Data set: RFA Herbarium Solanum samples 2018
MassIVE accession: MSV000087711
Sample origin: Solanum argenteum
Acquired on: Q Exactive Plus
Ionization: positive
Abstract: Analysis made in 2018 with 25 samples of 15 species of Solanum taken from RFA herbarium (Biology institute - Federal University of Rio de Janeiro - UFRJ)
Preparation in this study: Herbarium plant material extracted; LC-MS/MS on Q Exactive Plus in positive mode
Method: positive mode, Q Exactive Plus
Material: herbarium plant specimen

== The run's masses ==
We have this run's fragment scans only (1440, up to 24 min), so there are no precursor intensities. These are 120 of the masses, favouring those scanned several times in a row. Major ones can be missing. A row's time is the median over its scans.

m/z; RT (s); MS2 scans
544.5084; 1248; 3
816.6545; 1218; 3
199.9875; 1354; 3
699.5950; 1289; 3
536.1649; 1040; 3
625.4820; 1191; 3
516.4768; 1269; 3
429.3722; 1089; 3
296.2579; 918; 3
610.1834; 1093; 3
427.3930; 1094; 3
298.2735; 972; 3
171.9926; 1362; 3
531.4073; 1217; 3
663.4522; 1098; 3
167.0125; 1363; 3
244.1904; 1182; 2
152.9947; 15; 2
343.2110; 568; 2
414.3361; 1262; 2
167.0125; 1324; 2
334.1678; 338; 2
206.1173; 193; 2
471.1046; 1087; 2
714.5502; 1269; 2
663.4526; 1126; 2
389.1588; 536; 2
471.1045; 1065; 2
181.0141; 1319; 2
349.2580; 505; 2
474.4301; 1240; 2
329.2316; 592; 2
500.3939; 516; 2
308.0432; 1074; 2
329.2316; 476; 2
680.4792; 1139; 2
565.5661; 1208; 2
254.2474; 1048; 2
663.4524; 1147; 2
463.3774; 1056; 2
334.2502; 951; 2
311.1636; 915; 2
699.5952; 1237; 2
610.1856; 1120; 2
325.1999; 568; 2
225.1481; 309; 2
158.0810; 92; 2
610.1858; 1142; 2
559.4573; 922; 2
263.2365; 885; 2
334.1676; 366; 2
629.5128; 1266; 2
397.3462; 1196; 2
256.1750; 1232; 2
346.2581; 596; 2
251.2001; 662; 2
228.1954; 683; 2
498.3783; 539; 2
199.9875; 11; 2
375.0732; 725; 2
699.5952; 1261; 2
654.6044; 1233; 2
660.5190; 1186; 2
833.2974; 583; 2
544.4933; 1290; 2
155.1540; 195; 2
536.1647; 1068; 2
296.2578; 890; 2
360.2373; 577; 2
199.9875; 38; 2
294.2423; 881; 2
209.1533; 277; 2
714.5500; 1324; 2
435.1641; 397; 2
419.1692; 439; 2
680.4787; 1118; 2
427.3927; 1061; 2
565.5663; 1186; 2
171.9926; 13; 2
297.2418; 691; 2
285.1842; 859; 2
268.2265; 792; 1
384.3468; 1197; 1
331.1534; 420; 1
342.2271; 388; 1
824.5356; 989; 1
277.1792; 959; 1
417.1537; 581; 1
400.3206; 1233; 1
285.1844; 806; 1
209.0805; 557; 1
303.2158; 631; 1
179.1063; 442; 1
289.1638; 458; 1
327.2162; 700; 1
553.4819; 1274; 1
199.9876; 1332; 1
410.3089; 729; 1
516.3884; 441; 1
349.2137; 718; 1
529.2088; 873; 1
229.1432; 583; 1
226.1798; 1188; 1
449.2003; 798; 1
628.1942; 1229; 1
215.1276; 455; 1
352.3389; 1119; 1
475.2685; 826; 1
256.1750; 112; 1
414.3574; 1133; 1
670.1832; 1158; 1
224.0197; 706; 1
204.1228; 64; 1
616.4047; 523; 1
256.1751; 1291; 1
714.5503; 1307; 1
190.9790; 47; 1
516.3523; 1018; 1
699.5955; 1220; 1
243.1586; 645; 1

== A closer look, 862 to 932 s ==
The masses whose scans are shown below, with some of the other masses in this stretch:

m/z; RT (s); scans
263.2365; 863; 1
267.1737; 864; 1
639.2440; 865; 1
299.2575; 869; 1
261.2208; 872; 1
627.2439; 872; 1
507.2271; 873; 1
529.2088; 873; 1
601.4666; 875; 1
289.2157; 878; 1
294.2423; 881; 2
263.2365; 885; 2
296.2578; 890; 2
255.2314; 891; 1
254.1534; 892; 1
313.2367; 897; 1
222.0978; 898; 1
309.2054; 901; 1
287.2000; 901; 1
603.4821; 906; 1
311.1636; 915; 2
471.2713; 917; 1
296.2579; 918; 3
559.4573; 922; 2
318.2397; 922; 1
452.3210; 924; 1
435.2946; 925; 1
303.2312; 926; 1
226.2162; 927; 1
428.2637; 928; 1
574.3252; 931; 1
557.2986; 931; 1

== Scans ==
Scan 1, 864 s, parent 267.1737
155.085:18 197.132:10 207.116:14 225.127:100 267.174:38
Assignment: Composition C19H23O+; not identified further. Possibly formed in the source.
Peak formulas, by exact mass:
- 155.085 C12H11+
- 197.132 C15H17+
- 207.116 C16H15+
- 225.127 C16H17O+
- 267.174 C19H23O+ precursor

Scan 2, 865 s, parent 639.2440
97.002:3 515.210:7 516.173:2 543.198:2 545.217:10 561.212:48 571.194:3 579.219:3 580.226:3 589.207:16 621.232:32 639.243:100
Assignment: C35H35N4O8+; most likely C35H34N4O8 as [M+H]+. No structure assigned. Likely class: Tetrapyrroles and derivatives.
Peak formulas, by exact mass:
- 515.210 C34H29NO4+•
- 561.212 C33H29N4O5+
- 589.207 C34H29N4O6+
- 639.243 C35H35N4O8+ precursor

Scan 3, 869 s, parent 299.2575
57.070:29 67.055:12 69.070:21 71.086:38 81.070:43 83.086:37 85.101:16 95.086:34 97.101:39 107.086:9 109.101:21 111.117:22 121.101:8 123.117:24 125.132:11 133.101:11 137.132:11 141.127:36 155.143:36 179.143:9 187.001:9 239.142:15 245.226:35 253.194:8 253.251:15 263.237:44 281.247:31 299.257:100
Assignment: Composition C18H35O3+; not identified further.
Peak formulas, by exact mass:
- 57.070 C4H9+
- 67.055 C5H7+
- 69.070 C5H9+
- 71.086 C5H11+
- 81.070 C6H9+
- 83.086 C6H11+
- 85.101 C6H13+
- 95.086 C7H11+
- 97.101 C7H13+
- 107.086 C8H11+
- 109.101 C8H13+
- 111.117 C8H15+
- 121.101 C9H13+
- 123.117 C9H15+
- 125.132 C9H17+
- 133.101 C10H13+
- 137.132 C10H17+
- 141.127 C9H17O+
- 155.143 C10H19O+
- 245.226 C18H29+
- 263.237 C18H31O+
- 281.247 C18H33O2+
- 299.257 C18H35O3+ precursor

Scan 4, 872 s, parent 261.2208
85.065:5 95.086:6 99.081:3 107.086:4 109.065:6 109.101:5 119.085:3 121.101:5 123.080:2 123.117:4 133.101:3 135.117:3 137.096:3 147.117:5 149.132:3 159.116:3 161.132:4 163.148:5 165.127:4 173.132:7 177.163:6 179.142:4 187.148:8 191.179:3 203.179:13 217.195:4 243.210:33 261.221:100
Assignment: Composition C18H29O+; not identified further.
Peak formulas, by exact mass:
- 85.065 C5H9O+
- 95.086 C7H11+
- 99.081 C6H11O+
- 107.086 C8H11+
- 109.065 C7H9O+
- 109.101 C8H13+
- 119.085 C9H11+
- 121.101 C9H13+
- 123.080 C8H11O+
- 123.117 C9H15+
- 133.101 C10H13+
- 135.117 C10H15+
- 137.096 C9H13O+
- 147.117 C11H15+
- 149.132 C11H17+
- 159.116 C12H15+
- 161.132 C12H17+
- 163.148 C12H19+
- 165.127 C11H17O+
- 173.132 C13H17+
- 177.163 C13H21+
- 179.142 C12H19O+
- 187.148 C14H19+
- 191.179 C14H23+
- 203.179 C15H23+
- 217.195 C16H25+
- 243.210 C18H27+
- 261.221 C18H29O+ precursor

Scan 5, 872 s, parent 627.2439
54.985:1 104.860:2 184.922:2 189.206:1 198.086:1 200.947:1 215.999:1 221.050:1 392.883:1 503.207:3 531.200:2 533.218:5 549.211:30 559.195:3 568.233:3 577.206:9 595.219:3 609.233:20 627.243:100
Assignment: Tentative composition C34H35N4O8+.
Ranked candidates for C34H34N4O8 [M+H]+:
- 0.13 C=CC1=C(C)C(C=c2[nH]c(=C3c4[nH]c(-c5[nH]c(C=O)c(C)c5CCO)c(C)c4C(=O)C3C(=O)OC)c(CCC(=O)O)c2C)=NC1=O
- 0.87 not listed
Peak formulas, by exact mass:
- 533.218 C32H29N4O4+
- 549.211 C32H29N4O5+
- 577.206 C33H29N4O6+
- 595.219 C33H31N4O7+
- 609.233 C34H33N4O7+
- 627.243 C34H35N4O8+ precursor

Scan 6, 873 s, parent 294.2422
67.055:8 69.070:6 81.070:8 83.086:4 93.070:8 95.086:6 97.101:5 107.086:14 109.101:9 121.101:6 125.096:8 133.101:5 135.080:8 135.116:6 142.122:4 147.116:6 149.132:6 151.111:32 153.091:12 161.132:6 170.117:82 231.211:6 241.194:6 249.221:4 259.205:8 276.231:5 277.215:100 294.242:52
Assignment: Composition C18H32NO2+; not identified further.
Peak formulas, by exact mass:
- 67.055 C5H7+
- 69.070 C5H9+
- 81.070 C6H9+
- 83.086 C6H11+
- 93.070 C7H9+
- 95.086 C7H11+
- 97.101 C7H13+
- 107.086 C8H11+
- 109.101 C8H13+
- 121.101 C9H13+
- 125.096 C8H13O+
- 133.101 C10H13+
- 135.080 C9H11O+
- 135.116 C10H15+
- 142.122 C8H16NO+
- 147.116 C11H15+
- 149.132 C11H17+
- 151.111 C10H15O+
- 153.091 C9H13O2+
- 161.132 C12H17+
- 170.117 C9H16NO2+
- 231.211 C17H27+
- 241.194 C18H25+
- 249.221 C17H29O+
- 259.205 C18H27O+
- 276.231 C18H30NO+
- 277.215 C18H29O2+
- 294.242 C18H32NO2+ precursor

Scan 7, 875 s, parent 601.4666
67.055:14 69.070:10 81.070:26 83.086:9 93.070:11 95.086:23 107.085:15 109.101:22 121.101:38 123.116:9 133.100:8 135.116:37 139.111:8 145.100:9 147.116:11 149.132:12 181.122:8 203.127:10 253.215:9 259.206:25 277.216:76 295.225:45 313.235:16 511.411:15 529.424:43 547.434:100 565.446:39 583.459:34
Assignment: Composition C34H65O8+; not identified further.
Peak formulas, by exact mass:
- 67.055 C5H7+
- 69.070 C5H9+
- 81.070 C6H9+
- 83.086 C6H11+
- 93.070 C7H9+
- 95.086 C7H11+
- 107.085 C8H11+
- 109.101 C8H13+
- 121.101 C9H13+
- 123.116 C9H15+
- 133.100 C10H13+
- 135.116 C10H15+
- 139.111 C9H15O+
- 145.100 C11H13+
- 147.116 C11H15+
- 149.132 C11H17+
- 181.122 C11H17O2+
- 203.127 C10H19O4+
- 259.206 C18H27O+
- 277.216 C18H29O2+
- 529.424 C34H57O4+
- 547.434 C34H59O5+
- 565.446 C34H61O6+

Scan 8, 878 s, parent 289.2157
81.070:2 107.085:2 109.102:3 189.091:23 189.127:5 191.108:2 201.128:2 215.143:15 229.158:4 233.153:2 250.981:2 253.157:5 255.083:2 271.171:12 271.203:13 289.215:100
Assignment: Composition C19H29O2+; not identified further.
Peak formulas, by exact mass:
- 81.070 C6H9+
- 107.085 C8H11+
- 109.102 C8H13+
- 189.091 C12H13O2+
- 189.127 C13H17O+
- 201.128 C14H17O+
- 215.143 C15H19O+
- 229.158 C16H21O+
- 233.153 C15H21O2+
- 289.215 C19H29O2+ precursor

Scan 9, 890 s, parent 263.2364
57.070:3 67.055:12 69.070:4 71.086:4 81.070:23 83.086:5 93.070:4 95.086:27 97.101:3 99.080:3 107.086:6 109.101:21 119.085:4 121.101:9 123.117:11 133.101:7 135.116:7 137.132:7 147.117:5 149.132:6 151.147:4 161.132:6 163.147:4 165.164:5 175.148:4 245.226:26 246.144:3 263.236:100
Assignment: Composition C18H31O+; not identified further.
Peak formulas, by exact mass:
- 57.070 C4H9+
- 67.055 C5H7+
- 69.070 C5H9+
- 71.086 C5H11+
- 81.070 C6H9+
- 83.086 C6H11+
- 93.070 C7H9+
- 95.086 C7H11+
- 97.101 C7H13+
- 99.080 C6H11O+
- 107.086 C8H11+
- 109.101 C8H13+
- 119.085 C9H11+
- 121.101 C9H13+
- 123.117 C9H15+
- 133.101 C10H13+
- 135.116 C10H15+
- 137.132 C10H17+
- 147.117 C11H15+
- 149.132 C11H17+
- 151.147 C11H19+
- 161.132 C12H17+
- 163.147 C12H19+
- 165.164 C12H21+
- 175.148 C13H19+
- 245.226 C18H29+
- 263.236 C18H31O+ precursor

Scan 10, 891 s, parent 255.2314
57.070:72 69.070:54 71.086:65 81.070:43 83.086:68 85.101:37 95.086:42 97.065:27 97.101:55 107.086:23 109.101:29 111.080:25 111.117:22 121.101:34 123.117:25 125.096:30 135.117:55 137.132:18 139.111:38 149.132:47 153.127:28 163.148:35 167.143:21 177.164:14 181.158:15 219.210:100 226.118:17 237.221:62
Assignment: Composition C16H31O2+; not identified further. Likely class: Fatty Acyls.
Peak formulas, by exact mass:
- 57.070 C4H9+
- 69.070 C5H9+
- 71.086 C5H11+
- 81.070 C6H9+
- 83.086 C6H11+
- 85.101 C6H13+
- 95.086 C7H11+
- 97.065 C6H9O+
- 97.101 C7H13+
- 107.086 C8H11+
- 109.101 C8H13+
- 111.080 C7H11O+
- 111.117 C8H15+
- 121.101 C9H13+
- 123.117 C9H15+
- 125.096 C8H13O+
- 135.117 C10H15+
- 137.132 C10H17+
- 139.111 C9H15O+
- 153.127 C10H17O+
- 167.143 C11H19O+
- 177.164 C13H21+
- 181.158 C12H21O+
- 219.210 C16H27+
- 237.221 C16H29O+

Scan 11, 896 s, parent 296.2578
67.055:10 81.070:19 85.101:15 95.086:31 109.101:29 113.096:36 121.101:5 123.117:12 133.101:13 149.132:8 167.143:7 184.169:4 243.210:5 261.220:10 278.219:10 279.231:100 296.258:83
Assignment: Composition C18H34NO2+; not identified further.
Peak formulas, by exact mass:
- 67.055 C5H7+
- 81.070 C6H9+
- 85.101 C6H13+
- 95.086 C7H11+
- 109.101 C8H13+
- 113.096 C7H13O+
- 121.101 C9H13+
- 123.117 C9H15+
- 133.101 C10H13+
- 149.132 C11H17+
- 167.143 C11H19O+
- 184.169 C11H22NO+
- 243.210 C18H27+
- 261.220 C18H29O+
- 279.231 C18H31O2+
- 296.258 C18H34NO2+ precursor

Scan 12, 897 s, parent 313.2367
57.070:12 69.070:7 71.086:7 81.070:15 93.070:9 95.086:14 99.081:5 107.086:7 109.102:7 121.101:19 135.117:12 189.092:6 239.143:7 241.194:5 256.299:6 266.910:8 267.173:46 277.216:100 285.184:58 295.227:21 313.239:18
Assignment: Composition C18H33O4+; not identified further.
Peak formulas, by exact mass:
- 57.070 C4H9+
- 69.070 C5H9+
- 71.086 C5H11+
- 81.070 C6H9+
- 93.070 C7H9+
- 95.086 C7H11+
- 107.086 C8H11+
- 109.102 C8H13+
- 121.101 C9H13+
- 135.117 C10H15+
- 277.216 C18H29O2+
- 295.227 C18H31O3+
- 313.239 C18H33O4+ precursor

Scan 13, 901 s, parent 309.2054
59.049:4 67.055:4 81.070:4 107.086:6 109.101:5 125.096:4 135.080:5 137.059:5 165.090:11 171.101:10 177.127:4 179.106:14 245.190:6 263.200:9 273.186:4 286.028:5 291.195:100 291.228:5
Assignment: A weak lead: FA 18:4;O2, C18H28O4, [M+H]+.
Peak formulas, by exact mass:
- 59.049 C3H7O+
- 67.055 C5H7+
- 81.070 C6H9+
- 107.086 C8H11+
- 109.101 C8H13+
- 125.096 C8H13O+
- 135.080 C9H11O+
- 137.059 C8H9O2+
- 165.090 C10H13O2+
- 171.101 C9H15O3+
- 177.127 C12H17O+
- 179.106 C11H15O2+
- 245.190 C17H25O+
- 263.200 C17H27O2+
- 291.195 C18H27O3+

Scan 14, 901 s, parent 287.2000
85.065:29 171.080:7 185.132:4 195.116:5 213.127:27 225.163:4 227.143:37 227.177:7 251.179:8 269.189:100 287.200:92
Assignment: C19H27O2+; most likely C19H26O2 as [M+H]+. No structure assigned.
Ranked candidates for C19H26O2 [M+H]+:
- 0.15 19-Nor-4-hydroxyabieta-8,11,13-trien-7-one, CC(C)c1ccc2c(c1)C(=O)CC1C(C)(O)CCCC21C
- 0.85 not listed
Peak formulas, by exact mass:
- 85.065 C5H9O+
- 171.080 C12H11O+
- 185.132 C14H17+
- 213.127 C15H17O+
- 225.163 C17H21+
- 227.143 C16H19O+
- 251.179 C19H23+
- 269.189 C19H25O+
- 287.200 C19H27O2+ precursor

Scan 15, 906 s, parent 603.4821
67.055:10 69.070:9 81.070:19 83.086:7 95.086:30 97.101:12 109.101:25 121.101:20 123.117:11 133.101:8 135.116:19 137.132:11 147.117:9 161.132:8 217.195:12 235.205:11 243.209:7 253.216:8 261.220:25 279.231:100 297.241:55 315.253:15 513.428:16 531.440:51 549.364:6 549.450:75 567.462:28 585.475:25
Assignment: C34H67O8+; most likely C34H66O8 as [M+H]+. No structure assigned.
Peak formulas, by exact mass:
- 67.055 C5H7+
- 69.070 C5H9+
- 81.070 C6H9+
- 83.086 C6H11+
- 95.086 C7H11+
- 97.101 C7H13+
- 109.101 C8H13+
- 121.101 C9H13+
- 123.117 C9H15+
- 133.101 C10H13+
- 135.116 C10H15+
- 137.132 C10H17+
- 147.117 C11H15+
- 161.132 C12H17+
- 217.195 C16H25+
- 235.205 C16H27O+
- 253.216 C16H29O2+
- 261.220 C18H29O+
- 279.231 C18H31O2+
- 297.241 C18H33O3+
- 315.253 C18H35O4+
- 531.440 C34H59O4+
- 549.450 C34H61O5+
- 567.462 C34H63O6+

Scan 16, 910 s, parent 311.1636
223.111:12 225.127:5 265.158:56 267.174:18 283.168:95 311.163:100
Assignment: Composition C20H23O3+; not identified further.
Peak formulas, by exact mass:
- 223.111 C16H15O+
- 225.127 C16H17O+
- 265.158 C19H21O+
- 267.174 C19H23O+
- 283.168 C19H23O2+
- 311.163 C20H23O3+ precursor

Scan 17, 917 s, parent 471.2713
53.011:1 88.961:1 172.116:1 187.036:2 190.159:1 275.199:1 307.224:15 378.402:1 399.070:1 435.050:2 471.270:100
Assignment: Tentative composition C26H40NaO6+. A better scan would help confirm this.
Peak formulas, by exact mass:
- 187.036 C9H8NaO3+
- 275.199 C18H27O2+
- 307.224 C17H32NaO3+
- 471.270 C26H40NaO6+ precursor

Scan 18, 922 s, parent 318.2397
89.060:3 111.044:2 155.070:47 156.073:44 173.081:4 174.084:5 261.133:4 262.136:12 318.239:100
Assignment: Composition C18H33NNaO2+; not identified further. Another ion of the same compound would help confirm this.

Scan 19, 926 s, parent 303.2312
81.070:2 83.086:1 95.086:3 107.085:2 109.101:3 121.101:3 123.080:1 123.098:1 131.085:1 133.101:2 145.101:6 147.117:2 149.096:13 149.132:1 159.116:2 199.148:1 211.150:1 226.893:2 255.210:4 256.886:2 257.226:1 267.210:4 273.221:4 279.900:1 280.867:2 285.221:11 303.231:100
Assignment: Composition C20H31O2+; not identified further.
Peak formulas, by exact mass:
- 81.070 C6H9+
- 83.086 C6H11+
- 95.086 C7H11+
- 107.085 C8H11+
- 109.101 C8H13+
- 121.101 C9H13+
- 123.080 C8H11O+
- 131.085 C10H11+
- 133.101 C10H13+
- 145.101 C11H13+
- 147.117 C11H15+
- 149.096 C10H13O+
- 149.132 C11H17+
- 159.116 C12H15+
- 199.148 C15H19+
- 255.210 C19H27+
- 257.226 C19H29+
- 267.210 C20H27+
- 273.221 C19H29O+
- 285.221 C20H29O+
- 303.231 C20H31O2+ precursor

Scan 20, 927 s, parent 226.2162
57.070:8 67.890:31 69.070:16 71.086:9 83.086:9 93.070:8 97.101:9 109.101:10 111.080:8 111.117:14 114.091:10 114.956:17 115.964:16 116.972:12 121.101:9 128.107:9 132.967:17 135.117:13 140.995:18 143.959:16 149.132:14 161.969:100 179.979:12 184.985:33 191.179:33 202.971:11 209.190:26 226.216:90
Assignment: Composition C14H28NO+; not identified further. Much of the strong signal is not assigned to this ion.

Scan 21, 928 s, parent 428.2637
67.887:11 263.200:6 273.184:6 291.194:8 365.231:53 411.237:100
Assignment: C22H38NO7+; most likely C22H34O7 as [M+NH4]+. No structure assigned.
Ranked candidates for C22H34O7 [M+NH4]+:
- 0.08 CC(C)(CCCCc1cc(O)c(O)c(CCCCC(C)(C)C(=O)O)c1O)C(=O)O
- 0.06 CC(C)(CCCCc1c(O)cc(O)c(O)c1CCCCC(C)(C)C(=O)O)C(=O)O
- 0.05 CC(C)(CCCCc1cc(O)c(CCCCC(C)(C)C(=O)O)c(O)c1O)C(=O)O
- 0.04 CC(C)(CCCCc1cc(O)c(O)c(O)c1CCCCC(C)(C)C(=O)O)C(=O)O
- 0.77 not listed
Peak formulas, by exact mass:
- 263.200 C17H27O2+
- 365.231 C21H33O5+
- 411.237 C22H35O7+

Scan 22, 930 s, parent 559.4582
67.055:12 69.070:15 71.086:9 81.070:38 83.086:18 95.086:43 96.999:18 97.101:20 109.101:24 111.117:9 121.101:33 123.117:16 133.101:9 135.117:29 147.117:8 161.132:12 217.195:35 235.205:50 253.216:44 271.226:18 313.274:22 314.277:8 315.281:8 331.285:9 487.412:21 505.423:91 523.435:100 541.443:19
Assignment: C32H63O7+; most likely C32H62O7 as [M+H]+. No structure assigned. Likely class: Fatty Acyls.
Ranked candidates for C32H62O7 [M+H]+:
- 0.10 O=C(O)CCCCCCCCC(O)CCCCCCOC(=O)CCCCCCCCC(O)CCCCCCO
- 0.06 O=C(O)CCCCCCCCC(CCCCCCO)OC(=O)CCCCCCCCC(O)CCCCCCO
- 0.84 not listed
Peak formulas, by exact mass:
- 67.055 C5H7+
- 69.070 C5H9+
- 71.086 C5H11+
- 81.070 C6H9+
- 83.086 C6H11+
- 95.086 C7H11+
- 97.101 C7H13+
- 109.101 C8H13+
- 111.117 C8H15+
- 121.101 C9H13+
- 123.117 C9H15+
- 133.101 C10H13+
- 135.117 C10H15+
- 147.117 C11H15+
- 161.132 C12H17+
- 217.195 C16H25+
- 235.205 C16H27O+
- 253.216 C16H29O2+
- 271.226 C16H31O3+
- 313.274 C19H37O3+
- 331.285 C19H39O4+
- 505.423 C32H57O4+
- 523.435 C32H59O5+

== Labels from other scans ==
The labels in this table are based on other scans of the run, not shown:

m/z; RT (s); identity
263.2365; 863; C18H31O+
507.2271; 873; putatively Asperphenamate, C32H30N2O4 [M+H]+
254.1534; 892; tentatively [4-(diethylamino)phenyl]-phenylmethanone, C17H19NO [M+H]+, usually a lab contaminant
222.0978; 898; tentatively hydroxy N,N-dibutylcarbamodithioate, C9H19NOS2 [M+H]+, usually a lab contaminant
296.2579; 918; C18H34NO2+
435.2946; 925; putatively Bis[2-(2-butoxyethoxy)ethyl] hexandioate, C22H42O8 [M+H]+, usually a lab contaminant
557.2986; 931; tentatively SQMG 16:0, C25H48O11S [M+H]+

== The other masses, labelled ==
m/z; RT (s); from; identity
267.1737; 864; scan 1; C19H23O+
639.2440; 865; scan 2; probably C35H34N4O8 [M+H]+
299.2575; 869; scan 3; C18H35O3+
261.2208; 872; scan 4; C18H29O+
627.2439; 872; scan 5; tentatively C34H35N4O8+
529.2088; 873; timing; probably [M+Na]+ of the molecule that gives 507.2271 (putatively Asperphenamate)
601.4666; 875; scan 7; C34H65O8+
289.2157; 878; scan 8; C19H29O2+
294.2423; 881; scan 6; C18H32NO2+
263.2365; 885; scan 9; C18H31O+
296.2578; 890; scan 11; C18H34NO2+
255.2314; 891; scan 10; C16H31O2+
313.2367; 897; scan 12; C18H33O4+
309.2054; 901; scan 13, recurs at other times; tentatively FA 18:4;O2, C18H28O4 [M+H]+ (perhaps background, or a peak's tail)
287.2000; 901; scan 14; probably C19H26O2 [M+H]+
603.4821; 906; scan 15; probably C34H66O8 [M+H]+
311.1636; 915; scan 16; C20H23O3+
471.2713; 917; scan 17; tentatively C26H40NaO6+
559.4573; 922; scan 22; probably C32H62O7 [M+H]+
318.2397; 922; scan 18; probably C18H33NNaO2+
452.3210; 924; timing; probably [M+NH4]+ of the molecule that gives 435.2946 (putatively Bis[2-(2-butoxyethoxy)ethyl] hexandioate), usually a lab contaminant
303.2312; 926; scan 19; C20H31O2+
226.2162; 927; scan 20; probably C14H28NO+ (the spectrum may be mixed)
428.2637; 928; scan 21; probably C22H34O7 [M+NH4]+
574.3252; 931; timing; probably [M+NH4]+ of the molecule that gives 557.2986 (tentatively SQMG 16:0)

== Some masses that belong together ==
- At 873 s, 2 masses probably come from one molecule, putatively Asperphenamate (C32H30N2O4): 507.2271 [M+H]+ and 529.2088 [M+Na]+.
- At 925 s, 2 masses probably come from one molecule, putatively Bis[2-(2-butoxyethoxy)ethyl] hexandioate (C22H42O8), usually a lab contaminant: 435.2946 [M+H]+ and 452.3210 [M+NH4]+.
- At 931 s, 2 masses probably come from one molecule, tentatively SQMG 16:0 (C25H48O11S): 557.2986 [M+H]+ and 574.3252 [M+NH4]+.